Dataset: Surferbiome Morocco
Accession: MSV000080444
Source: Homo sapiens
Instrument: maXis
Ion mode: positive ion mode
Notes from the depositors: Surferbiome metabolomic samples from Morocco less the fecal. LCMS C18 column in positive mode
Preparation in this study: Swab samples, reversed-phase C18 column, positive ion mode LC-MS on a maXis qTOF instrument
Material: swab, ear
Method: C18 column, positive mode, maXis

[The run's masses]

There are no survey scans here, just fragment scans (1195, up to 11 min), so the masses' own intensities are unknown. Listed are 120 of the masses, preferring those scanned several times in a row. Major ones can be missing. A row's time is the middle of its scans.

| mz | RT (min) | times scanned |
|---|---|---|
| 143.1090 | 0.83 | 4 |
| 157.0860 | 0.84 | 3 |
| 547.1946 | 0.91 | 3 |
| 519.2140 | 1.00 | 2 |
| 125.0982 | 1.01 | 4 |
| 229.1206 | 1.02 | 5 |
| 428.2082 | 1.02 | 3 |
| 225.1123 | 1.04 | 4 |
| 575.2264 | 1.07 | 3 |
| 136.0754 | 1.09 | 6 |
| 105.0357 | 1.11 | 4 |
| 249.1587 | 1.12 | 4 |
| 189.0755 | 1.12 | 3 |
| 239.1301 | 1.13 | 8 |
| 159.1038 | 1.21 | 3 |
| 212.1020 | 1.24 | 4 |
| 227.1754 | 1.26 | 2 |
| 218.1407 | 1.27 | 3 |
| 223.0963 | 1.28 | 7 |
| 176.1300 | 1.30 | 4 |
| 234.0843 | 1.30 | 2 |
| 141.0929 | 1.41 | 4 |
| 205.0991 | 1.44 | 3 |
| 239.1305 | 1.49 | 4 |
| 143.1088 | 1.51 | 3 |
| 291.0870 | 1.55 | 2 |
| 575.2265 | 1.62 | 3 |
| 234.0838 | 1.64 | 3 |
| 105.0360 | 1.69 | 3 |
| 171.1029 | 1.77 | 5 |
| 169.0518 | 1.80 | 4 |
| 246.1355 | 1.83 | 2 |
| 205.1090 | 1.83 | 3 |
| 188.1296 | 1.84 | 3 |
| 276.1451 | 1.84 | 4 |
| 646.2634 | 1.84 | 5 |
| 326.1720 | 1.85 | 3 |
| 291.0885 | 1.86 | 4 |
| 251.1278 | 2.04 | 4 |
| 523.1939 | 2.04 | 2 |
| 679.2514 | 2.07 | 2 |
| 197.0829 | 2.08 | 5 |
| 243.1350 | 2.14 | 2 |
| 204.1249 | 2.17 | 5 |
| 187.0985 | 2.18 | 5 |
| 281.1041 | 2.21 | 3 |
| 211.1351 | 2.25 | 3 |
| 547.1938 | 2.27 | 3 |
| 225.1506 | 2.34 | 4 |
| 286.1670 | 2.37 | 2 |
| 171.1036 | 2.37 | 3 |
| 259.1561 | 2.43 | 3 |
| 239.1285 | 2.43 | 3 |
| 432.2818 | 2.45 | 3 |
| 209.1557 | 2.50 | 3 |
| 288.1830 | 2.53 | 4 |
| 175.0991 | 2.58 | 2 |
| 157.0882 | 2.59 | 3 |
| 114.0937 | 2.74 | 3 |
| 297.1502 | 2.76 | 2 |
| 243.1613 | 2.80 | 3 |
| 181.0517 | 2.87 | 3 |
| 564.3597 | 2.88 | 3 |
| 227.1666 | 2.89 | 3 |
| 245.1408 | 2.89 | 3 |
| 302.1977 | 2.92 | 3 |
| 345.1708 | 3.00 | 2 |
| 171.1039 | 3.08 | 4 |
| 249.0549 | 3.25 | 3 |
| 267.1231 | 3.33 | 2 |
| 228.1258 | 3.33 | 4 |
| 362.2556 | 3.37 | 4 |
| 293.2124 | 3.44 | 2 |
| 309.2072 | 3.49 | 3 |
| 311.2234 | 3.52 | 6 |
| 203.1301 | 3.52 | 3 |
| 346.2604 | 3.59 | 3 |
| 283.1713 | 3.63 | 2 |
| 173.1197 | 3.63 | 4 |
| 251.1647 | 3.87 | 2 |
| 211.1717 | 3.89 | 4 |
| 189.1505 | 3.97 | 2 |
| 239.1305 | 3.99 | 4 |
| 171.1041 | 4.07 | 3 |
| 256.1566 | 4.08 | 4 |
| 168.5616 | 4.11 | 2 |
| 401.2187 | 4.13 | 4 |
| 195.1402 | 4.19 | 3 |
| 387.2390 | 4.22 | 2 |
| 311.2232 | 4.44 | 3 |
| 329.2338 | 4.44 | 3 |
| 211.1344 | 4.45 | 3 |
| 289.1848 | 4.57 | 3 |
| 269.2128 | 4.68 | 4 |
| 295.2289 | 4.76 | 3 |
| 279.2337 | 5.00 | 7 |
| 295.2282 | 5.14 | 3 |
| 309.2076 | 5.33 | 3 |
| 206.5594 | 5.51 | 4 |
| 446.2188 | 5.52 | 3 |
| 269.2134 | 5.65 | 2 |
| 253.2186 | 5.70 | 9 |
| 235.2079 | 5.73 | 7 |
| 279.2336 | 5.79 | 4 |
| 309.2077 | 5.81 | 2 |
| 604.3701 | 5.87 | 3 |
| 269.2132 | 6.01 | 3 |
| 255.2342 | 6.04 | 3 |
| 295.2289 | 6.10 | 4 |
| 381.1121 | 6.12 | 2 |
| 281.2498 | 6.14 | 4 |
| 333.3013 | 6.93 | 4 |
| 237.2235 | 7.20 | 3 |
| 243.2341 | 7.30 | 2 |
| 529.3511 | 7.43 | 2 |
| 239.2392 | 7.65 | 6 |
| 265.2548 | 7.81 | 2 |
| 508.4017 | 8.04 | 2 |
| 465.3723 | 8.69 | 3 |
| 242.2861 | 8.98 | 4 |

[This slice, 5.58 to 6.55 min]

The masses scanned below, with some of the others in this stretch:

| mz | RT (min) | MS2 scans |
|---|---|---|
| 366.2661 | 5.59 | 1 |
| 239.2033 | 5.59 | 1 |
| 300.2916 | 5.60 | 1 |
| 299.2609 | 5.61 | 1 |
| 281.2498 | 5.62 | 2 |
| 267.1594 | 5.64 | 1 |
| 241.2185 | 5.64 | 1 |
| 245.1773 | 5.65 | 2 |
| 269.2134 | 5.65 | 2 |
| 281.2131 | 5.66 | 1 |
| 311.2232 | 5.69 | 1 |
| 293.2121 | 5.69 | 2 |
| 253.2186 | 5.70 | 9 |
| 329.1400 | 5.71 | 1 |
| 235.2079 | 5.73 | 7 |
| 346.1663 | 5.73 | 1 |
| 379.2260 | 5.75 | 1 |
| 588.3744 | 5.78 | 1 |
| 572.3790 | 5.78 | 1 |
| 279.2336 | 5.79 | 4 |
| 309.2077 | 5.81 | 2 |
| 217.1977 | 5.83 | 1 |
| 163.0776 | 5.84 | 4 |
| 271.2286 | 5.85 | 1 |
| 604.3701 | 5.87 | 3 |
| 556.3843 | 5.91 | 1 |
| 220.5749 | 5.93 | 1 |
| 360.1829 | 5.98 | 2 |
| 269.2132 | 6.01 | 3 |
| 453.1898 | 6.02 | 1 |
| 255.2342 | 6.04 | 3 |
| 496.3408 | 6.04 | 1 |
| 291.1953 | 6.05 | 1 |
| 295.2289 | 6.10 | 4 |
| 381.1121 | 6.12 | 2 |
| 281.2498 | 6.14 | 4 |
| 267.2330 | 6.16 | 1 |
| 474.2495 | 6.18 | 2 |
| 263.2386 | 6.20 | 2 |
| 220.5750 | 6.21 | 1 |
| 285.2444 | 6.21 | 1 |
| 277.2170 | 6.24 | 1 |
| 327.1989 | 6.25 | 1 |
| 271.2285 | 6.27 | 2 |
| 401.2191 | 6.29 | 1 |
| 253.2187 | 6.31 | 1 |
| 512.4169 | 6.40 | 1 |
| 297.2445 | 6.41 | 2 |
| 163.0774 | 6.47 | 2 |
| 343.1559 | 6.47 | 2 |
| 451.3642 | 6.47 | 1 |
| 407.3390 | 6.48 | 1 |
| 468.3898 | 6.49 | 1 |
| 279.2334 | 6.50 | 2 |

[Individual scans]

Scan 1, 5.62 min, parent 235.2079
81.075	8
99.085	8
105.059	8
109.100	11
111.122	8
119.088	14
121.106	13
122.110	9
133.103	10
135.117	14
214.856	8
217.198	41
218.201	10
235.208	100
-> Ion formula C16H27O+; adduct and structure open.

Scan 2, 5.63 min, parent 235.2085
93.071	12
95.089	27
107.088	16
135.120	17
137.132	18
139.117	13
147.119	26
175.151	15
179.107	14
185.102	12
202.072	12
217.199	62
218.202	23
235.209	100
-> Best ion formula, uncertain: C16H27O+.

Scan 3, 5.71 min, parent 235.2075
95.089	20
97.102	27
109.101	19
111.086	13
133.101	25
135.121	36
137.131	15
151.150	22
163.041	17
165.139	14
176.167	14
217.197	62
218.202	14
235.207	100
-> Ion formula C16H27O+; adduct and structure open.

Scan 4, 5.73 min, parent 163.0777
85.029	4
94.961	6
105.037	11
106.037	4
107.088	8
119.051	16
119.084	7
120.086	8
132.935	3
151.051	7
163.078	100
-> Ion formula C10H11O2+; adduct and structure open. A better scan would help confirm this.

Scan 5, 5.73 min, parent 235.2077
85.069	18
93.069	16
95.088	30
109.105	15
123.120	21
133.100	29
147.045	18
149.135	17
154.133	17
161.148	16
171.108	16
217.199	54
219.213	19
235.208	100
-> Ion formula C16H27O+; adduct and structure open.

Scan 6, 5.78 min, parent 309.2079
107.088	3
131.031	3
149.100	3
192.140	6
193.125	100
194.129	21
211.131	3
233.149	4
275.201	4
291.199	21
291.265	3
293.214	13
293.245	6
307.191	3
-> Tentatively the lipid FA 18:4;O2 (C18H28O4, [M+H]+).
Peaks: 291.199 C18H27O3+ (loss of H2O); 193.125 C12H17O2+ (loss of C6H12O2)

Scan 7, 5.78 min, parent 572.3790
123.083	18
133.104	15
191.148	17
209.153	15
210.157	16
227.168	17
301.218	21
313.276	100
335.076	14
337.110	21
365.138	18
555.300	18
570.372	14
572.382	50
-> Not annotated.

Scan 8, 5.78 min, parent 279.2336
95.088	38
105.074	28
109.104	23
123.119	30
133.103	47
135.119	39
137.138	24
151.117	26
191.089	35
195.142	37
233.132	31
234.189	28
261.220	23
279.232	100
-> Ion formula C18H31O2+; adduct and structure open. Some main peaks are unassigned, so the spectrum may be mixed.

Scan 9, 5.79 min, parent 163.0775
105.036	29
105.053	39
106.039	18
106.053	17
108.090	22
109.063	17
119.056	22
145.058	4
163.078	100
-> Best ion formula, uncertain: C10H11O2+. A better scan would help confirm this.

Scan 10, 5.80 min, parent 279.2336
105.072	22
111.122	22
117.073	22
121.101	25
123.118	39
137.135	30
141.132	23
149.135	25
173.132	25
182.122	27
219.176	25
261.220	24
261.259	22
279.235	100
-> Best ion formula, uncertain: C18H31O2+.

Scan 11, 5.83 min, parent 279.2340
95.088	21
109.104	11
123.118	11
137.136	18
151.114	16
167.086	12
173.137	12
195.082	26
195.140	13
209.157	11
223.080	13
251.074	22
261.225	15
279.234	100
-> Best ion formula, uncertain: C18H31O2+.

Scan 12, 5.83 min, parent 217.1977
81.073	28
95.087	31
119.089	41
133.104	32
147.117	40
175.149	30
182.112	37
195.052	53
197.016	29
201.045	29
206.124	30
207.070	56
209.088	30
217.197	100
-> Best ion formula, uncertain: C16H25+. This ion alone may not settle the call. Some main peaks are unassigned, so the spectrum may be mixed.

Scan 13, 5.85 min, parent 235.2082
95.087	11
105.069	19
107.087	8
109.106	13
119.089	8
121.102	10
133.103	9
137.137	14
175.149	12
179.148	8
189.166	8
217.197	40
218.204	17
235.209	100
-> Best ion formula, uncertain: C16H27O+.

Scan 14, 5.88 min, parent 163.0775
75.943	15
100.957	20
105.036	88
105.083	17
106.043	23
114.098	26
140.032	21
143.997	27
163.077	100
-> Best ion formula, uncertain: C10H11O2+.

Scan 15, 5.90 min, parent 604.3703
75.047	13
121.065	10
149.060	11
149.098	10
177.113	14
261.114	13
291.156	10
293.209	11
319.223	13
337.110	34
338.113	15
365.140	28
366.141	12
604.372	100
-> No confident match or formula.

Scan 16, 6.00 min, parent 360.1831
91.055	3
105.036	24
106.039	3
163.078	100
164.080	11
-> [M+NH4]+ of C20H22O5; probably Di(propylene glycol) dibenzoate, CC(COCC(C)OC(=O)c1ccccc1)OC(=O)c1ccccc1 or a near isomer. Likely class: Benzene and substituted derivatives.
Peaks: 163.078 C10H11O2+ (loss of C10H15NO3); 105.036 C7H5O+
Chance of each structure for C20H22O5 [M+NH4]+: Di(propylene glycol) dibenzoate, CC(COCC(C)OC(=O)c1ccccc1)OC(=O)c1ccccc1, p=0.30; 2-(2-benzoyloxypropoxy)propyl benzoate, CC(COC(=O)c1ccccc1)OCC(C)OC(=O)c1ccccc1, p=0.14; 2-(1-benzoyloxypropan-2-yloxy)propyl benzoate, CC(COC(=O)c1ccccc1)OC(C)COC(=O)c1ccccc1, p=0.06; 3-(3-benzoyloxypropoxy)propyl benzoate, O=C(OCCCOCCCOC(=O)c1ccccc1)c1ccccc1, p=0.04; not listed, p=0.46

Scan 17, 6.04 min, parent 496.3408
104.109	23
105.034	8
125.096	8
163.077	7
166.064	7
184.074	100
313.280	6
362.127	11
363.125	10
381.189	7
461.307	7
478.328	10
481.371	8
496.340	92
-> lysophosphatidylcholine; LPC 16:0; C24H50NO7P; [M+H]+. Branching and the place of the chain on the backbone are not determined.
Peaks: 496.340 C24H51NO7P+ precursor; 461.307 C24H46O6P+ (loss of H2O + NH3); 184.074 C5H15NO4P+; 166.064 C5H13NO3P+; 163.077 C10H11O2+; 125.096 C8H13O+; 105.034 C7H5O+; 104.109 C5H14NO+

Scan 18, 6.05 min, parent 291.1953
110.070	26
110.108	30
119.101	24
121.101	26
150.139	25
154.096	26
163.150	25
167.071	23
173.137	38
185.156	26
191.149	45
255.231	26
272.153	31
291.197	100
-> Ion formula C16H28NaO3+; adduct and structure open. This ion alone may not settle the call.

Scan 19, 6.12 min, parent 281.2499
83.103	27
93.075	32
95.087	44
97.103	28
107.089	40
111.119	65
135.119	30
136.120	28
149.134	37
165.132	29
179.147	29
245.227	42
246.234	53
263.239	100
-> Ion formula C18H33O2+; adduct and structure open.

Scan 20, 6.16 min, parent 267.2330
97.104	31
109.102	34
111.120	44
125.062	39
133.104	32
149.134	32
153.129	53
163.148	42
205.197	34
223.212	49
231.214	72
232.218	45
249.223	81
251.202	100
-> Ion formula C17H31O2+; adduct and structure open.
Peaks: 251.202 C16H27O2+ (loss of CH4); 249.223 C17H29O+ (loss of H2O); 231.214 C17H27+ (loss of 2 H2O); 205.197 C15H25+ (loss of C2H6O2); 163.148 C12H19+ (loss of C5H12O2); 153.129 C10H17O+ (loss of C7H14O); 149.134 C11H17+ (loss of C6H14O2); 133.104 C10H13+; 125.062 C7H9O2+ (loss of C10H22); 109.102 C8H13+ (loss of C9H18O2)

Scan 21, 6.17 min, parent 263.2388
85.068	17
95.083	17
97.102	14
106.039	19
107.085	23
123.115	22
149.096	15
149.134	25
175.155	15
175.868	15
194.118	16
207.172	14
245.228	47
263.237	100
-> Ion formula C18H31O+; adduct and structure open.

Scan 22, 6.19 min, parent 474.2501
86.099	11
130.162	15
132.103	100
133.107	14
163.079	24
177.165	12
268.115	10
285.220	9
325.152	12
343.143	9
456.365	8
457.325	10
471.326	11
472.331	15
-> Small ions: 130.162 C8H20N+, 86.099 C5H12N+.

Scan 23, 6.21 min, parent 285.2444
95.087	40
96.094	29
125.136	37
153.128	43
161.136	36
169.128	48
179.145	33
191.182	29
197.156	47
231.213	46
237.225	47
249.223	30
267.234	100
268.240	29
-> Best ion formula, uncertain: C17H33O3+.

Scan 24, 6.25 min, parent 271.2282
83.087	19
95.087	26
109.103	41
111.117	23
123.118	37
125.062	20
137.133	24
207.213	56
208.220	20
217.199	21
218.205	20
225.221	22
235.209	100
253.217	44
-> Best ion formula, uncertain: C16H31O3+.
Peaks: 253.217 C16H29O2+ (loss of H2O); 235.209 C16H27O+ (loss of 2 H2O); 225.221 C15H29O+ (loss of CH2O2); 217.199 C16H25+ (loss of 3 H2O); 207.213 C15H27+ (loss of CH2O2 + H2O); 137.133 C10H17+ (loss of C6H14O3); 125.062 C7H9O2+; 123.118 C9H15+ (loss of C7H16O3); 111.117 C8H15+ (loss of C8H16O3); 109.103 C8H13+ (loss of C8H18O3); 95.087 C7H11+ (loss of C9H20O3); 83.087 C6H11+ (loss of C10H20O3)

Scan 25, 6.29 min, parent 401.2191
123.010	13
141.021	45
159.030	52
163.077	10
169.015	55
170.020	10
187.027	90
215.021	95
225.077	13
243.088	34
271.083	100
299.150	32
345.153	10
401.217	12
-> Likely formula C20H32O8 ([M+H]+, ion C20H33O8+). Likely class: Carboxylic acids and derivatives.
Peaks: 401.217 C20H33O8+ precursor; 299.150 C15H23O6+ (loss of C5H10O2); 271.083 C12H15O7+ (loss of C8H18O); 243.088 C11H15O6+ (loss of C9H18O2); 225.077 C11H13O5+ (loss of C9H20O3); 215.021 C8H7O7+ (loss of C12H26O); 187.027 C7H7O6+; 169.015 C7H5O5+; 163.077 C10H11O2+; 159.030 C6H7O5+

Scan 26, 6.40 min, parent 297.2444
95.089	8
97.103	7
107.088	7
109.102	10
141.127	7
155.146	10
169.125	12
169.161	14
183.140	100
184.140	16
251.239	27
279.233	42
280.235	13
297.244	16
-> Ion formula C18H33O3+; adduct and structure open.
Peaks: 297.244 C18H33O3+ precursor; 279.233 C18H31O2+ (loss of H2O); 251.239 C17H31O+ (loss of CH2O2); 183.140 C11H19O2+ (loss of C7H14O); 169.161 C11H21O+ (loss of C7H12O2); 169.125 C10H17O2+ (loss of C8H16O); 155.146 C10H19O+ (loss of C8H14O2); 109.102 C8H13+ (loss of C10H20O3); 107.088 C8H11+ (loss of C10H22O3); 97.103 C7H13+

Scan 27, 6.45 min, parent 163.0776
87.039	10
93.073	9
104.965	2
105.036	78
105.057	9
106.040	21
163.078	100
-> Best ion formula, uncertain: C10H11O2+. May be an in-source fragment.
Peaks: 163.078 C10H11O2+ precursor; 105.036 C7H5O+ (loss of C3H6O)

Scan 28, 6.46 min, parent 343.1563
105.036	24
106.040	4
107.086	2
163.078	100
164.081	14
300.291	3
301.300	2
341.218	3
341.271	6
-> [M+H]+ of C20H22O5; a weak lead is Di(propylene glycol) dibenzoate, CC(COCC(C)OC(=O)c1ccccc1)OC(=O)c1ccccc1 or something close to it. A better scan would help confirm this.
Peaks: 163.078 C10H11O2+ (loss of C10H12O3); 105.036 C7H5O+
Chance of each structure for C20H22O5 [M+H]+: Di(propylene glycol) dibenzoate, CC(COCC(C)OC(=O)c1ccccc1)OC(=O)c1ccccc1, p=0.44; 3-(3-benzoyloxypropoxy)propyl benzoate, O=C(OCCCOCCCOC(=O)c1ccccc1)c1ccccc1, p=0.06; 2-(2-benzoyloxypropoxy)propyl benzoate, CC(COC(=O)c1ccccc1)OCC(C)OC(=O)c1ccccc1, p=0.06; not listed, p=0.44

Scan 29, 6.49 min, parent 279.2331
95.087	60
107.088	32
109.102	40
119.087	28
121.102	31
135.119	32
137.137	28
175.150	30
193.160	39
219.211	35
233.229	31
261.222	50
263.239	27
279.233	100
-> Ion formula C18H31O2+; adduct and structure open.
Peaks: 279.233 C18H31O2+ precursor; 261.222 C18H29O+ (loss of H2O); 233.229 C17H29+ (loss of CH2O2); 219.211 C16H27+ (loss of C2H4O2); 193.160 C13H21O+ (loss of C5H10O); 175.150 C13H19+ (loss of C5H12O2); 135.119 C10H15+ (loss of C8H16O2); 121.102 C9H13+ (loss of C9H18O2); 119.087 C9H11+ (loss of C9H20O2); 109.102 C8H13+ (loss of C10H18O2); 95.087 C7H11+ (loss of C11H20O2)

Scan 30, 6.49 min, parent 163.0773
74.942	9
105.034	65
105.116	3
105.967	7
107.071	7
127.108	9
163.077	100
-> Best ion formula, uncertain: C10H11O2+. May be an in-source fragment.
Peaks: 163.077 C10H11O2+ precursor; 105.034 C7H5O+ (loss of C3H6O)

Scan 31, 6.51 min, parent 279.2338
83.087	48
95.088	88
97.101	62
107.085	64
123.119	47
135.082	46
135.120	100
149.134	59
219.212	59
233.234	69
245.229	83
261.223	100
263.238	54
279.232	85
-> Ion formula C18H31O2+; adduct and structure open.
Peaks: 279.232 C18H31O2+ precursor; 261.223 C18H29O+ (loss of H2O); 219.212 C16H27+ (loss of C2H4O2); 149.134 C11H17+ (loss of C7H14O2); 135.082 C9H11O+ (loss of C9H20O); 123.119 C9H15+ (loss of C9H16O2); 107.085 C8H11+ (loss of C10H20O2); 97.101 C7H13+ (loss of C11H18O2); 83.087 C6H11+ (loss of C12H20O2)

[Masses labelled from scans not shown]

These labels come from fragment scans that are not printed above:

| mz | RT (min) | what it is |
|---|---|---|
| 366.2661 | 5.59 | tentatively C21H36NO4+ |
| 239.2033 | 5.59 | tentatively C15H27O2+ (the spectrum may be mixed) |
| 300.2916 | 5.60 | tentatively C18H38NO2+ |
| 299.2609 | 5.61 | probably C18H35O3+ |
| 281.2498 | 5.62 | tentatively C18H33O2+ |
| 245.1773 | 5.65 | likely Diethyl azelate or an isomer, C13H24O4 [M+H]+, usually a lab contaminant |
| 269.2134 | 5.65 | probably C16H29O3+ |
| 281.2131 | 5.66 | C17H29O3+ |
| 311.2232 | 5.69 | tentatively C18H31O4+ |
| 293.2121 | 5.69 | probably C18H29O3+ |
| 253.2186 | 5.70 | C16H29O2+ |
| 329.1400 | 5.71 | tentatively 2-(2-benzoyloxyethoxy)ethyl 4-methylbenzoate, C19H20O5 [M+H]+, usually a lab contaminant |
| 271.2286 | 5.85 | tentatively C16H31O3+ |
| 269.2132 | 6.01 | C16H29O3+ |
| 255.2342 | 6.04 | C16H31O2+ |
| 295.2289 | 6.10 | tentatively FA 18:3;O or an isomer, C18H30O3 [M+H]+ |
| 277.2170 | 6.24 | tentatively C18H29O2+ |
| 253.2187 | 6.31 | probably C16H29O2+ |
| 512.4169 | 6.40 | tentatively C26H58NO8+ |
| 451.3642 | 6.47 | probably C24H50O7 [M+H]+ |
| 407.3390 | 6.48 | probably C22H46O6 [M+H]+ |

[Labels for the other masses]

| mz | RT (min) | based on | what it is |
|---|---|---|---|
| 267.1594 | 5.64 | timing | probably [M+Na]+ of the molecule that gives 245.1773 (likely Diethyl azelate or an isomer), usually a lab contaminant |
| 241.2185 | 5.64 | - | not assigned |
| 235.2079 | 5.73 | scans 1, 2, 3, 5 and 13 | probably C16H27O+ |
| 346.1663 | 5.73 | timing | probably [M+NH4]+ of the molecule that gives 329.1400 (tentatively 2-(2-benzoyloxyethoxy)ethyl 4-methylbenzoate), usually a lab contaminant |
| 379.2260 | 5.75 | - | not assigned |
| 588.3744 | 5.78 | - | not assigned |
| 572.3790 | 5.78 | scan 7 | not assigned |
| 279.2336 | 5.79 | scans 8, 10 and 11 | probably C18H31O2+ (the spectrum may be mixed) |
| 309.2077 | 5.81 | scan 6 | tentatively FA 18:4;O2, C18H28O4 [M+H]+ |
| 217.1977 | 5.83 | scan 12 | tentatively C16H25+ (the spectrum may be mixed) |
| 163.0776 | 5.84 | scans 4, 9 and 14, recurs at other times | probably C10H11O2+ (perhaps background, or a peak's tail) |
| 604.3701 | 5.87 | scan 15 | not assigned |
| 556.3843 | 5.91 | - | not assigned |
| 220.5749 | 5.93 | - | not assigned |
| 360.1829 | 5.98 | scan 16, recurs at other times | likely Di(propylene glycol) dibenzoate or an isomer, C20H22O5 [M+NH4]+, usually a lab contaminant (perhaps background, or a peak's tail) |
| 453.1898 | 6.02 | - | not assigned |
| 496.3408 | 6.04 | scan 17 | LPC 16:0, C24H50NO7P [M+H]+ |
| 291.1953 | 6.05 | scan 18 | probably C16H28NaO3+ |
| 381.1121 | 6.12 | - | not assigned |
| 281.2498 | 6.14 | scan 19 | probably C18H33O2+ |
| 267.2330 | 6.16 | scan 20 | C17H31O2+ |
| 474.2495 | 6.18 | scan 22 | not assigned |
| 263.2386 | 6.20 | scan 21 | probably C18H31O+ |
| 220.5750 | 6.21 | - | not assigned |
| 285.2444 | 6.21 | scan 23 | tentatively C17H33O3+ |
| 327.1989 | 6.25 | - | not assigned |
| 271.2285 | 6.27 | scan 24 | tentatively C16H31O3+ |
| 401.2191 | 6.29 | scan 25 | probably C20H32O8 [M+H]+ |
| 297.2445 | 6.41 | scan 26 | C18H33O3+ |
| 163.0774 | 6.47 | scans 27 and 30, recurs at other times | tentatively C10H11O2+ (perhaps background, or a peak's tail) |
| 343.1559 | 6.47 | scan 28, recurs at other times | tentatively Di(propylene glycol) dibenzoate or an isomer, C20H22O5 [M+H]+, usually a lab contaminant (perhaps background, or a peak's tail) |
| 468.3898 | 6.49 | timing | probably [M+NH4]+ of the molecule that gives 451.3642 (C24H50O7) |
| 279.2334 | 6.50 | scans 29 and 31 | C18H31O2+ |

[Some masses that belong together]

- At 5.65 min, 2 masses probably come from one molecule, likely Diethyl azelate or an isomer (C13H24O4), usually a lab contaminant: 245.1773 [M+H]+ and 267.1594 [M+Na]+.
- At 5.71 min, 2 masses probably come from one molecule, tentatively 2-(2-benzoyloxyethoxy)ethyl 4-methylbenzoate (C19H20O5), usually a lab contaminant: 329.1400 [M+H]+ and 346.1663 [M+NH4]+.
- At 6.47 min, 2 masses probably come from one molecule, C24H50O7: 451.3642 [M+H]+ and 468.3898 [M+NH4]+.